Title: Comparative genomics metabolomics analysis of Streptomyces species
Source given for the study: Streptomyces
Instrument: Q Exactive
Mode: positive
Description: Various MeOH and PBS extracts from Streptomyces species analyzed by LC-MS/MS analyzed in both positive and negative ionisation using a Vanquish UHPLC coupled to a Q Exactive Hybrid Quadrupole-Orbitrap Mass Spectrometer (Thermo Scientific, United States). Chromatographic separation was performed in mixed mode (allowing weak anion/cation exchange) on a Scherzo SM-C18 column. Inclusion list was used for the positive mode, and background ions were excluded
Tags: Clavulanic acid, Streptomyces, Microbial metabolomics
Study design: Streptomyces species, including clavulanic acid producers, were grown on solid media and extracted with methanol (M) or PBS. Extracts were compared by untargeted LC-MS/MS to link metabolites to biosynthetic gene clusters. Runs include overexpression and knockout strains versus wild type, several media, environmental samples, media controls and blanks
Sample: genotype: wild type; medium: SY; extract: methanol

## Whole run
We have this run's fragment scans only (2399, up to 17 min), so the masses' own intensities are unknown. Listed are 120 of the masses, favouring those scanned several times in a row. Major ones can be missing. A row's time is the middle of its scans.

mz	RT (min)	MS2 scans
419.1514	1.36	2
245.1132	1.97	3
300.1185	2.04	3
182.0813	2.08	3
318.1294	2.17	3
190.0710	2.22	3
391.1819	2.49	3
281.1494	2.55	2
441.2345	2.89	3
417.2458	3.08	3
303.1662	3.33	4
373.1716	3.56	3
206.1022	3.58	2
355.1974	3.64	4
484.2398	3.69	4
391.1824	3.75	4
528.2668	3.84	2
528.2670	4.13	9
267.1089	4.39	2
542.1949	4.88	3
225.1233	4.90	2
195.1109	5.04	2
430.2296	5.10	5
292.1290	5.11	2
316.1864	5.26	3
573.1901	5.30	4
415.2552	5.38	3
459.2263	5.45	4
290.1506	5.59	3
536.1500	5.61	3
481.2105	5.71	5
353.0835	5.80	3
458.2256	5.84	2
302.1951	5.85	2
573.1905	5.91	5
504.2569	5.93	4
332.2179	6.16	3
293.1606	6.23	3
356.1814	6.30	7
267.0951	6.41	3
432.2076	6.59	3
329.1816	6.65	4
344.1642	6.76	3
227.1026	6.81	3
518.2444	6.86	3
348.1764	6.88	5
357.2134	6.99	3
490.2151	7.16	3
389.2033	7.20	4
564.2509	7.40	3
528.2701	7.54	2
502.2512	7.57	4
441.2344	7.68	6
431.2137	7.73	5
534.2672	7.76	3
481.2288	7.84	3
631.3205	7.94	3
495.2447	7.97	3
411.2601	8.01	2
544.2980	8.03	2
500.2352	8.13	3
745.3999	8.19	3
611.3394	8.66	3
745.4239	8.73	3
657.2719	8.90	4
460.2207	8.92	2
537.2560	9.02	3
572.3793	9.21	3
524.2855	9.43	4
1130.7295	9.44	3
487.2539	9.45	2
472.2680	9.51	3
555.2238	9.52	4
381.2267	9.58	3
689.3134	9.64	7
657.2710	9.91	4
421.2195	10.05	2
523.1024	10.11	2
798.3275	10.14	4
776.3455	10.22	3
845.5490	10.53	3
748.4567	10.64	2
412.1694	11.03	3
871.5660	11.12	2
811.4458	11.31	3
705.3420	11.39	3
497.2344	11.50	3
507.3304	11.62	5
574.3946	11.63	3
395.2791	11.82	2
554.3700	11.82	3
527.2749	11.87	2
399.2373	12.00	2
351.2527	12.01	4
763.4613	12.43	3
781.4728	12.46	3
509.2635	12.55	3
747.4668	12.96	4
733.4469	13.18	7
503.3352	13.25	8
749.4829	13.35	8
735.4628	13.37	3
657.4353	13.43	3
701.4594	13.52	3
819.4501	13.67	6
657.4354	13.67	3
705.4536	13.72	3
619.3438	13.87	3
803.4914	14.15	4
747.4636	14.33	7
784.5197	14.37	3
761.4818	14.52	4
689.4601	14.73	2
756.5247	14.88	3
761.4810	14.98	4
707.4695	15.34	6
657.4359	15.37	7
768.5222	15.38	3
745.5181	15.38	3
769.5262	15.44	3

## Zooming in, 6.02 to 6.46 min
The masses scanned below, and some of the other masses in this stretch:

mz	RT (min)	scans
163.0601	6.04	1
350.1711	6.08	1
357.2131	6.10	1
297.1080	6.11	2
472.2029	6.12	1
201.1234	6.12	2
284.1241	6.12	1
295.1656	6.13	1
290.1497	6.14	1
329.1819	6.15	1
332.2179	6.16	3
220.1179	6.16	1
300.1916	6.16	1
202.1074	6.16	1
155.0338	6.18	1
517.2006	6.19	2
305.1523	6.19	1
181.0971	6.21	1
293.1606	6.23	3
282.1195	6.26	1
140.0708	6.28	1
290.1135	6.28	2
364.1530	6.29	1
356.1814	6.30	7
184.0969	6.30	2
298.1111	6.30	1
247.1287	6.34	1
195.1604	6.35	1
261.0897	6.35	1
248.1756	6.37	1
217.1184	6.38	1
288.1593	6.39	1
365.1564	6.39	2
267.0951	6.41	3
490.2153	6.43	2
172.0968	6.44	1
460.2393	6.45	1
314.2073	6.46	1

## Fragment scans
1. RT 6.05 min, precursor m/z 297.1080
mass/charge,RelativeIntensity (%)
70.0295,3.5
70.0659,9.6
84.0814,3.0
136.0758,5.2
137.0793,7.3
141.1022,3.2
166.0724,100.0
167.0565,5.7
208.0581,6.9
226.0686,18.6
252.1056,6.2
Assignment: The ion is C13H17N2O6+. A better scan would help confirm this.

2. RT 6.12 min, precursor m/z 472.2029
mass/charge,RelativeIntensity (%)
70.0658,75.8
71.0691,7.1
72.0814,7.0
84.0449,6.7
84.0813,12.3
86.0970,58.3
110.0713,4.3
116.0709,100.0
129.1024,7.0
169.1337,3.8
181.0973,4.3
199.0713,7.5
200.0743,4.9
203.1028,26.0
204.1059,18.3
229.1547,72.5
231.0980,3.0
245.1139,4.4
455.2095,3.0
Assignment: By mass alone: 129.1024 C6H13N2O+, 116.0709 C5H10NO2+, 86.0970 C5H12N+, 84.0813 C5H10N+, 84.0449 C4H6NO+. Often a marker: 86.0970 (leucine or isoleucine immonium); isomers are possible. Formula: undetermined. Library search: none.

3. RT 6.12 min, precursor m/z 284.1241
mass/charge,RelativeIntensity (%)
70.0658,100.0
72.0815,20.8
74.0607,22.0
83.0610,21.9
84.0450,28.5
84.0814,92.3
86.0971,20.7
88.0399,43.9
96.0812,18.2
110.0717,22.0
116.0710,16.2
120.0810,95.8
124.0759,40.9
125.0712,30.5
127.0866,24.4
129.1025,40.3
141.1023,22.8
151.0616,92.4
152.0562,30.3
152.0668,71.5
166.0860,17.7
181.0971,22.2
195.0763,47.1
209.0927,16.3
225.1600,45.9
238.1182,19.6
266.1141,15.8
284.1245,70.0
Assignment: Likely formula C12H17N3O5 ([M+H]+, ion C12H18N3O5+).
Assigned peaks:
70.0658 C4H8N+
72.0815 C4H10N+
74.0607 C3H8NO+
83.0610 C4H7N2+
84.0450 C4H6NO+
84.0814 C5H10N+
86.0971 C5H12N+
88.0399 C3H6NO2+
96.0812 C6H10N+
110.0717 C5H8N3+
116.0710 C5H10NO2+
120.0810 C8H10N+
124.0759 C7H10NO+
125.0712 C6H9N2O+
127.0866 C6H11N2O+
129.1025 C6H13N2O+
141.1023 C7H13N2O+
152.0562 C4H10NO5+
152.0668 C3H10N3O4+
166.0860 C9H12NO2+
181.0971 C9H13N2O2+
195.0763 C9H11N2O3+
209.0927 C10H13N2O3+
238.1182 C11H16N3O3+
266.1141 C12H16N3O4+
284.1245 C12H18N3O5+ (precursor)
Ranked candidates for C12H17N3O5 [M+H]+:
Cyclopetide 2, O=C(O)CCC1N=C(O)C2CCCN2C(=O)CN=C1O: 0.42
other: 0.58

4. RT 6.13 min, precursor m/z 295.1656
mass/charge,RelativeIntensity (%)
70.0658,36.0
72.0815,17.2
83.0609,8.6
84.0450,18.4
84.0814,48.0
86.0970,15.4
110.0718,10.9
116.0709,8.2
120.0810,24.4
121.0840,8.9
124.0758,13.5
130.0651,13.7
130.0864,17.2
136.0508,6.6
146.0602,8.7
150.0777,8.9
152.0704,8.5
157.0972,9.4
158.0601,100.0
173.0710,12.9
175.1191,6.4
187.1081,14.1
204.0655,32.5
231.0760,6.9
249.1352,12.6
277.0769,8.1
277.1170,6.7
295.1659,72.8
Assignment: By mass alone: 157.0972 C7H13N2O2+, 152.0704 C8H10NO2+, 150.0777 C6H8N5+, 130.0864 C6H12NO2+, 130.0651 C9H8N+, 124.0758 C7H10NO+, 120.0810 C8H10N+, 116.0709 C5H10NO2+, 110.0718 C5H8N3+, 86.0970 C5H12N+, 84.0814 C5H10N+, 84.0450 C4H6NO+, 83.0609 C4H7N2+. Often a marker: 120.0810 (phenylalanine immonium), 86.0970 (leucine or isoleucine immonium), 84.0814 (lysine or pipecolate immonium); isomers are possible. Formula: undetermined. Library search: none.

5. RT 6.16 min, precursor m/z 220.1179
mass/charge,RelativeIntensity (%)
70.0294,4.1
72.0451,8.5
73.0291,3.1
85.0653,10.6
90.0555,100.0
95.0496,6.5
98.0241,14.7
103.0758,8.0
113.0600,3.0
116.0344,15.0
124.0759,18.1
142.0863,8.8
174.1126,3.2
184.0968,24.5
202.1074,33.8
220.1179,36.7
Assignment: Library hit: pantothenic acid; C9H17NO5; [M+H]+; CC(C)(CO)C(O)C(=O)NCCC(=O)O. Belongs to Organooxygen compounds.
Assigned peaks:
70.0294 C3H4NO+
72.0451 C3H6NO+
73.0291 C3H5O2+
85.0653 C5H9O+
90.0555 C3H8NO2+
95.0496 C6H7O+
98.0241 C4H4NO2+
103.0758 C5H11O2+ (*C(O)C(C)(C)CO)
113.0600 C6H9O2+
116.0344 C4H6NO3+ (*C(=O)NCCC(=O)O)
124.0759 C7H10NO+
142.0863 C7H12NO2+
174.1126 C8H16NO3+
184.0968 C9H14NO3+
202.1074 C9H16NO4+
220.1179 C9H18NO5+ (precursor)

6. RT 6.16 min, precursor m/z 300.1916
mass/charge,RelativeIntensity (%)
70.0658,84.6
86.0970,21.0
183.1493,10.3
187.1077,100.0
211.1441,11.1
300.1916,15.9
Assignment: Likely formula C14H25N3O4 ([M+H]+, ion C14H26N3O4+). Class: Carboxylic acids and derivatives.
Assigned peaks:
70.0658 C4H8N+
86.0970 C5H12N+
183.1493 C10H19N2O+
187.1077 C8H15N2O3+
211.1441 C11H19N2O2+
300.1916 C14H26N3O4+ (precursor)
Ranked candidates for C14H25N3O4 [M+H]+:
Ile-Pro-Ala, CCC(C)C(N)C(=O)N1CCCC1C(=O)NC(C)C(=O)O: 0.16
Leu-Pro-Ala, CC(C)CC(N)C(=O)N1CCCC1C(=O)NC(C)C(=O)O: 0.11
other: 0.73

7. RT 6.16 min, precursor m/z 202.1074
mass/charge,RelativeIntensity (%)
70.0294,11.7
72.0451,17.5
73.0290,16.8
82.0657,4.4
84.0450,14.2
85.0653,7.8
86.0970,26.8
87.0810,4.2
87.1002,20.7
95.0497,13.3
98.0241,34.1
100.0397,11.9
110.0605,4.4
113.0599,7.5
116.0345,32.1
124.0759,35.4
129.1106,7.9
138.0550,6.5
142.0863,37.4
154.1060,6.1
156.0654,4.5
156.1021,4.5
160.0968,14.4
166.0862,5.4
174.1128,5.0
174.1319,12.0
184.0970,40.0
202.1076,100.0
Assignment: Elutes with scan 5, and together they fit one molecule, C9H17NO5, as [M+H]+ there and [M+H-H2O]+ here. So this ion is probably C9H16NO4+.
Assigned peaks:
70.0294 C3H4NO+
72.0451 C3H6NO+
73.0290 C3H5O2+
82.0657 C5H8N+
84.0450 C4H6NO+
85.0653 C5H9O+
86.0970 C5H12N+
87.0810 C5H11O+
95.0497 C6H7O+
98.0241 C4H4NO2+
100.0397 C4H6NO2+
110.0605 C6H8NO+
113.0599 C6H9O2+
116.0345 C4H6NO3+
124.0759 C7H10NO+
138.0550 C7H8NO2+
142.0863 C7H12NO2+
156.0654 C7H10NO3+
156.1021 C8H14NO2+
160.0968 C7H14NO3+
166.0862 C9H12NO2+
174.1128 C8H16NO3+
184.0970 C9H14NO3+
202.1076 C9H16NO4+ (precursor)

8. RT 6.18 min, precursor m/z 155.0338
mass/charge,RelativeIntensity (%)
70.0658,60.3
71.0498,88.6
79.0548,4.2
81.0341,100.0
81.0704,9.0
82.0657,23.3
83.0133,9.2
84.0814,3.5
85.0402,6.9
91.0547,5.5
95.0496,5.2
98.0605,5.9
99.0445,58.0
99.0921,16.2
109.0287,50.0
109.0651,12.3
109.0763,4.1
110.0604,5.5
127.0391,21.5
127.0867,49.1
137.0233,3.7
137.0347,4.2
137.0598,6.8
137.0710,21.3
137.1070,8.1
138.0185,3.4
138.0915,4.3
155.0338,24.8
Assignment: Losses from the precursor: CO to 127.0391, CH2O2 to 109.0287, C2H2O3 to 81.0341. By mass alone: 127.0391 C6H7O3+, 109.0287 C6H5O2+, 99.0445 C5H7O2+, 95.0496 C6H7O+, 85.0402 C3H5N2O+, 83.0133 C4H3O2+, 81.0341 C5H5O+. Formula: undetermined. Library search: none.

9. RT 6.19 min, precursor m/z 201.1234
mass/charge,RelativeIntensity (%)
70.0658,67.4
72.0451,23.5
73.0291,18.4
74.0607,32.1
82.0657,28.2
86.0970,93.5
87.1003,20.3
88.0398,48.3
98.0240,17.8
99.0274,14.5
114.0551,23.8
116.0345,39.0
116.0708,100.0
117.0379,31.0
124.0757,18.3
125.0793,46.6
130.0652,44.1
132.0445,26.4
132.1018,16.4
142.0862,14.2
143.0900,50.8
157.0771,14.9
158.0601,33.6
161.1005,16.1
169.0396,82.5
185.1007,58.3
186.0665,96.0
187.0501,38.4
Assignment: The ion is C9H17N2O3+. Class: Carboxylic acids and derivatives.
Assigned peaks:
70.0658 C4H8N+
72.0451 C3H6NO+
73.0291 C3H5O2+
74.0607 C3H8NO+
82.0657 C5H8N+
86.0970 C5H12N+
88.0398 C3H6NO2+
98.0240 C4H4NO2+
114.0551 C5H8NO2+
116.0345 C4H6NO3+
116.0708 C5H10NO2+
124.0757 C7H10NO+
130.0652 C9H8N+
132.1018 C6H14NO2+
142.0862 C7H12NO2+

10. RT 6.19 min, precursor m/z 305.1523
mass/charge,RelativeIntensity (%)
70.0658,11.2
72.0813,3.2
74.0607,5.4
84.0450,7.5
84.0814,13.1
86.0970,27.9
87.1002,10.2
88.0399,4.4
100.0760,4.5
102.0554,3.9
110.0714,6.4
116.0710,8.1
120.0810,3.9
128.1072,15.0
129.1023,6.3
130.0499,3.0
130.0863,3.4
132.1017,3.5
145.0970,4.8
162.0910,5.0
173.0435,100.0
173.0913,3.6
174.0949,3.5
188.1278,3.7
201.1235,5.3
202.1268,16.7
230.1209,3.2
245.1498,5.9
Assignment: By mass alone: 129.1023 C6H13N2O+, 128.1072 C7H14NO+, 116.0710 C5H10NO2+, 110.0714 C5H8N3+, 86.0970 C5H12N+, 84.0814 C5H10N+, 84.0450 C4H6NO+. Often a marker: 86.0970 (leucine or isoleucine immonium); isomers are possible. Formula: undetermined. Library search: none.

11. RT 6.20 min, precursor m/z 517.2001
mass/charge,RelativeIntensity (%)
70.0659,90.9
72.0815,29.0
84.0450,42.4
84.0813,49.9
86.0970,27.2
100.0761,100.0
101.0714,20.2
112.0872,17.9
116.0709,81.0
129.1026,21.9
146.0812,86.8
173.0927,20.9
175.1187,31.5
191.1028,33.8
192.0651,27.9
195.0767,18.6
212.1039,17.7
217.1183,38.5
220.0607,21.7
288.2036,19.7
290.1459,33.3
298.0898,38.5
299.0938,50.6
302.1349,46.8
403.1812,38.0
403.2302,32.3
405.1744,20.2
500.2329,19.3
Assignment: By mass alone: 173.0927 C7H13N2O3+, 146.0812 C6H12NO3+, 129.1026 C6H13N2O+, 116.0709 C5H10NO2+, 112.0872 C5H10N3+, 101.0714 C4H9N2O+, 100.0761 C5H10NO+, 86.0970 C5H12N+, 84.0813 C5H10N+, 84.0450 C4H6NO+. Often a marker: 86.0970 (leucine or isoleucine immonium), 84.0813 (lysine or pipecolate immonium), 84.0450 (glutamate or glutamine fragment); isomers are possible. Formula: undetermined. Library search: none.

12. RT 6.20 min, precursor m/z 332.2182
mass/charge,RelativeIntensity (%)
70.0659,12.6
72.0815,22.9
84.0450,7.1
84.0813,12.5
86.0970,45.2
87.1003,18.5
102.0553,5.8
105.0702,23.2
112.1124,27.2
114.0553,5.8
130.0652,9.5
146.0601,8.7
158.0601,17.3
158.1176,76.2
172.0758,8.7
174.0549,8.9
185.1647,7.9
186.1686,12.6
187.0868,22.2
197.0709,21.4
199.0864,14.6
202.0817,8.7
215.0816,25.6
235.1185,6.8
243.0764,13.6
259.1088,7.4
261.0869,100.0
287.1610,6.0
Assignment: Likely formula C15H29N3O5 ([M+H]+, ion C15H30N3O5+). A better scan would help confirm this.
Assigned peaks:
70.0659 C4H8N+
72.0815 C4H10N+
84.0450 C4H6NO+
84.0813 C5H10N+
86.0970 C5H12N+
102.0553 C4H8NO2+
105.0702 C8H9+
112.1124 C7H14N+
114.0553 C5H8NO2+
130.0652 C9H8N+
146.0601 C9H8NO+
158.0601 C10H8NO+
158.1176 C8H16NO2+
172.0758 C11H10NO+
174.0549 C10H8NO2+
185.1647 C10H21N2O+
202.0817 C7H12N3O4+
287.1610 C13H23N2O5+

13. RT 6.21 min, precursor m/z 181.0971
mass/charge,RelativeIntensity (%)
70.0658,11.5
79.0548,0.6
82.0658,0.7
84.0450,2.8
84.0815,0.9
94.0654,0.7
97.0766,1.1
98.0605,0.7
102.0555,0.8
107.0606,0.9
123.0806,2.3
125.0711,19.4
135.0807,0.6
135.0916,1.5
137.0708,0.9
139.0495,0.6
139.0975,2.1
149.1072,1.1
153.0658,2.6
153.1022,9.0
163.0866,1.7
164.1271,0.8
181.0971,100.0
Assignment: The ion is C9H13N2O2+.
Assigned peaks:
70.0658 C4H8N+
84.0450 C4H6NO+
84.0815 C5H10N+
97.0766 C5H9N2+
102.0555 C4H8NO2+
107.0606 C6H7N2+
123.0806 C8H11O+
125.0711 C6H9N2O+
135.0916 C8H11N2+
137.0708 C7H9N2O+
153.0658 C7H9N2O2+
153.1022 C8H13N2O+
163.0866 C9H11N2O+
181.0971 C9H13N2O2+ (precursor)

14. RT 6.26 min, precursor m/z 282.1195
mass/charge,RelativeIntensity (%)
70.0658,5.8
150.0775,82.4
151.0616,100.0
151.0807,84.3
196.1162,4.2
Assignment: The ion is C11H16N5O4+. Class: Purine nucleosides.
Assigned peaks:
70.0658 C4H8N+
150.0775 C6H8N5+
151.0616 C6H7N4O+

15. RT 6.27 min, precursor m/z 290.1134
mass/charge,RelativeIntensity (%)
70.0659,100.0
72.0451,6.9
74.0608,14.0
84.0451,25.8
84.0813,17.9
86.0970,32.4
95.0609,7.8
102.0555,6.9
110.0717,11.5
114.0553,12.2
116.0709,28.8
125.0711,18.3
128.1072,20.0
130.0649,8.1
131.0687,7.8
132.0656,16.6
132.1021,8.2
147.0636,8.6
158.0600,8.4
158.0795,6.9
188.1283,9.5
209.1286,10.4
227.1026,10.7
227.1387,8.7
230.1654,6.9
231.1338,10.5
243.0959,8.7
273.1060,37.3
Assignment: By mass alone: 158.0600 C10H8NO+, 132.0656 C5H10NO3+, 125.0711 C6H9N2O+, 116.0709 C5H10NO2+, 114.0553 C5H8NO2+, 110.0717 C5H8N3+, 102.0555 C4H8NO2+, 95.0609 C5H7N2+, 86.0970 C5H12N+, 84.0813 C5H10N+. Often a marker: 86.0970 (leucine or isoleucine immonium), 84.0813 (lysine or pipecolate immonium); isomers are possible. Formula: undetermined. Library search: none.

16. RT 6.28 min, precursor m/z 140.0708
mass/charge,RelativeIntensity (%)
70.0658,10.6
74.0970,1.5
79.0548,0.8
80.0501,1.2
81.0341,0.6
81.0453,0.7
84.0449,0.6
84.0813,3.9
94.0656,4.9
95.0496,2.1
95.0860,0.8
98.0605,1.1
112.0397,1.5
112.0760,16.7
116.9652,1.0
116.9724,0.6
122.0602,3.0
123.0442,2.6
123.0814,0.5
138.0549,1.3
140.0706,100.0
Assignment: The ion is C7H10NO2+.
Assigned peaks:
70.0658 C4H8N+
79.0548 C6H7+
80.0501 C5H6N+
84.0813 C5H10N+
94.0656 C6H8N+
95.0496 C6H7O+
98.0605 C5H8NO+
112.0397 C5H6NO2+
112.0760 C6H10NO+
122.0602 C7H8NO+
123.0442 C7H7O2+
140.0706 C7H10NO2+ (precursor)

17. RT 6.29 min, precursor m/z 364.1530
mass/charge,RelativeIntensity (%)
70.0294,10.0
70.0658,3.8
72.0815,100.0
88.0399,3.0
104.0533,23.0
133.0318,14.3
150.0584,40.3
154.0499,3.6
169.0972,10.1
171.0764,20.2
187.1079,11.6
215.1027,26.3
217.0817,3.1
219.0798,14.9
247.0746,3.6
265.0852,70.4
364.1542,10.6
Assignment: Tentatively Val-Asp-Met, CSCCC(NC(=O)C(CC(=O)O)NC(=O)C(N)C(C)C)C(=O)O or a related isomer (C14H25N3O6S, [M+H]+). Class: Carboxylic acids and derivatives.
Assigned peaks:
70.0294 C3H4NO+
72.0815 C4H10N+
104.0533 C4H10NS+
133.0318 C5H9O2S+
150.0584 C5H12NO2S+
169.0972 C8H13N2O2+
171.0764 C7H11N2O3+
187.1079 C8H15N2O3+
215.1027 C9H15N2O4+
219.0798 C8H15N2O3S+
265.0852 C9H17N2O5S+
364.1542 C14H26N3O6S+ (precursor)
Ranked candidates for C14H25N3O6S [M+H]+:
Val-Asp-Met, CSCCC(NC(=O)C(CC(=O)O)NC(=O)C(N)C(C)C)C(=O)O: 0.28
CSCCC(NC(=O)CC(NC(=O)C(N)C(C)C)C(=O)O)C(=O)O (in silico): 0.14
other: 0.58

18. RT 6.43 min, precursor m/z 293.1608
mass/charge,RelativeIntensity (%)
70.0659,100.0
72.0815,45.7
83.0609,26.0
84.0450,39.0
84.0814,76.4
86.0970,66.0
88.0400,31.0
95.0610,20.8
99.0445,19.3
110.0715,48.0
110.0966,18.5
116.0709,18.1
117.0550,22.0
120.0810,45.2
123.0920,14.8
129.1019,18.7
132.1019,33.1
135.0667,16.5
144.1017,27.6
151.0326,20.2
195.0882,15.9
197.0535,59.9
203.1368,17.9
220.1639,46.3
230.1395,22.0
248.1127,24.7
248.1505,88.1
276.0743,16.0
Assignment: Best ion formula, uncertain: C14H21N4O3+. Another ion of the same compound would help confirm this.
Assigned peaks:
70.0659 C4H8N+
72.0815 C4H10N+
83.0609 C4H7N2+
84.0450 C4H6NO+
84.0814 C5H10N+
86.0970 C5H12N+
88.0400 C3H6NO2+
95.0610 C5H7N2+
99.0445 C5H7O2+
110.0715 C5H8N3+
110.0966 C7H12N+
116.0709 C5H10NO2+
117.0550 C5H9O3+
120.0810 C8H10N+
123.0920 C7H11N2+
129.1019 C6H13N2O+
132.1019 C6H14NO2+
135.0667 C6H7N4+
144.1017 C7H14NO2+
195.0882 C8H11N4O2+

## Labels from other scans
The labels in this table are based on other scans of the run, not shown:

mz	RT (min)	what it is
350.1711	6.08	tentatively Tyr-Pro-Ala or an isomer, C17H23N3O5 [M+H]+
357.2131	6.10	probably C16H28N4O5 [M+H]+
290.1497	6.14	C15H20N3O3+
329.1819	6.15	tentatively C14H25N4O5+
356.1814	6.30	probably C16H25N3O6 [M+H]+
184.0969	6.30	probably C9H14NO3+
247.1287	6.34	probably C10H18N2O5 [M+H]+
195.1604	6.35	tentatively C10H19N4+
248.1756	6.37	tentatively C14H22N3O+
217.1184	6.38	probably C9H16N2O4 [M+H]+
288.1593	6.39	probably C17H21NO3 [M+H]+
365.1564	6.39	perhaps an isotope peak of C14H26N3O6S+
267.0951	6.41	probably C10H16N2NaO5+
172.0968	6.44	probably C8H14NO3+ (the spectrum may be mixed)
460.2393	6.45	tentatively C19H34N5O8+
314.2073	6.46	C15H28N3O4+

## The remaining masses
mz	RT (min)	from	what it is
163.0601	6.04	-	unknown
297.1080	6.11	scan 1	probably C13H17N2O6+
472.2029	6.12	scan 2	unknown
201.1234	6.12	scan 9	C9H17N2O3+
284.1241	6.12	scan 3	probably C12H17N3O5 [M+H]+
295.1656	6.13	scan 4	unknown
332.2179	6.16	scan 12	probably C15H29N3O5 [M+H]+
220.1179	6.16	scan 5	putatively pantothenic acid, C9H17NO5 [M+H]+
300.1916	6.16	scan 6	probably C14H25N3O4 [M+H]+
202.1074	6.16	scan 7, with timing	probably [M+H-H2O]+ of the molecule that gives 220.1179 (putatively pantothenic acid)
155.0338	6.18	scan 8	unknown
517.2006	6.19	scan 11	unknown
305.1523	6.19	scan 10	unknown
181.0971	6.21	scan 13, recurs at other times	C9H13N2O2+ (perhaps background, or a peak's tail)
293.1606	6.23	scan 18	tentatively C14H21N4O3+
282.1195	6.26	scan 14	C11H16N5O4+
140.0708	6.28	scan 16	C7H10NO2+
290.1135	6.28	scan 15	unknown
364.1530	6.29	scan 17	tentatively Val-Asp-Met or an isomer, C14H25N3O6S [M+H]+
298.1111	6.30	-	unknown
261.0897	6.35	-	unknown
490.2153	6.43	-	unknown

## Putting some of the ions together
- At 6.16 min, 2 masses probably come from one molecule, putatively pantothenic acid (C9H17NO5): 220.1179 [M+H]+ and 202.1074 [M+H-H2O]+.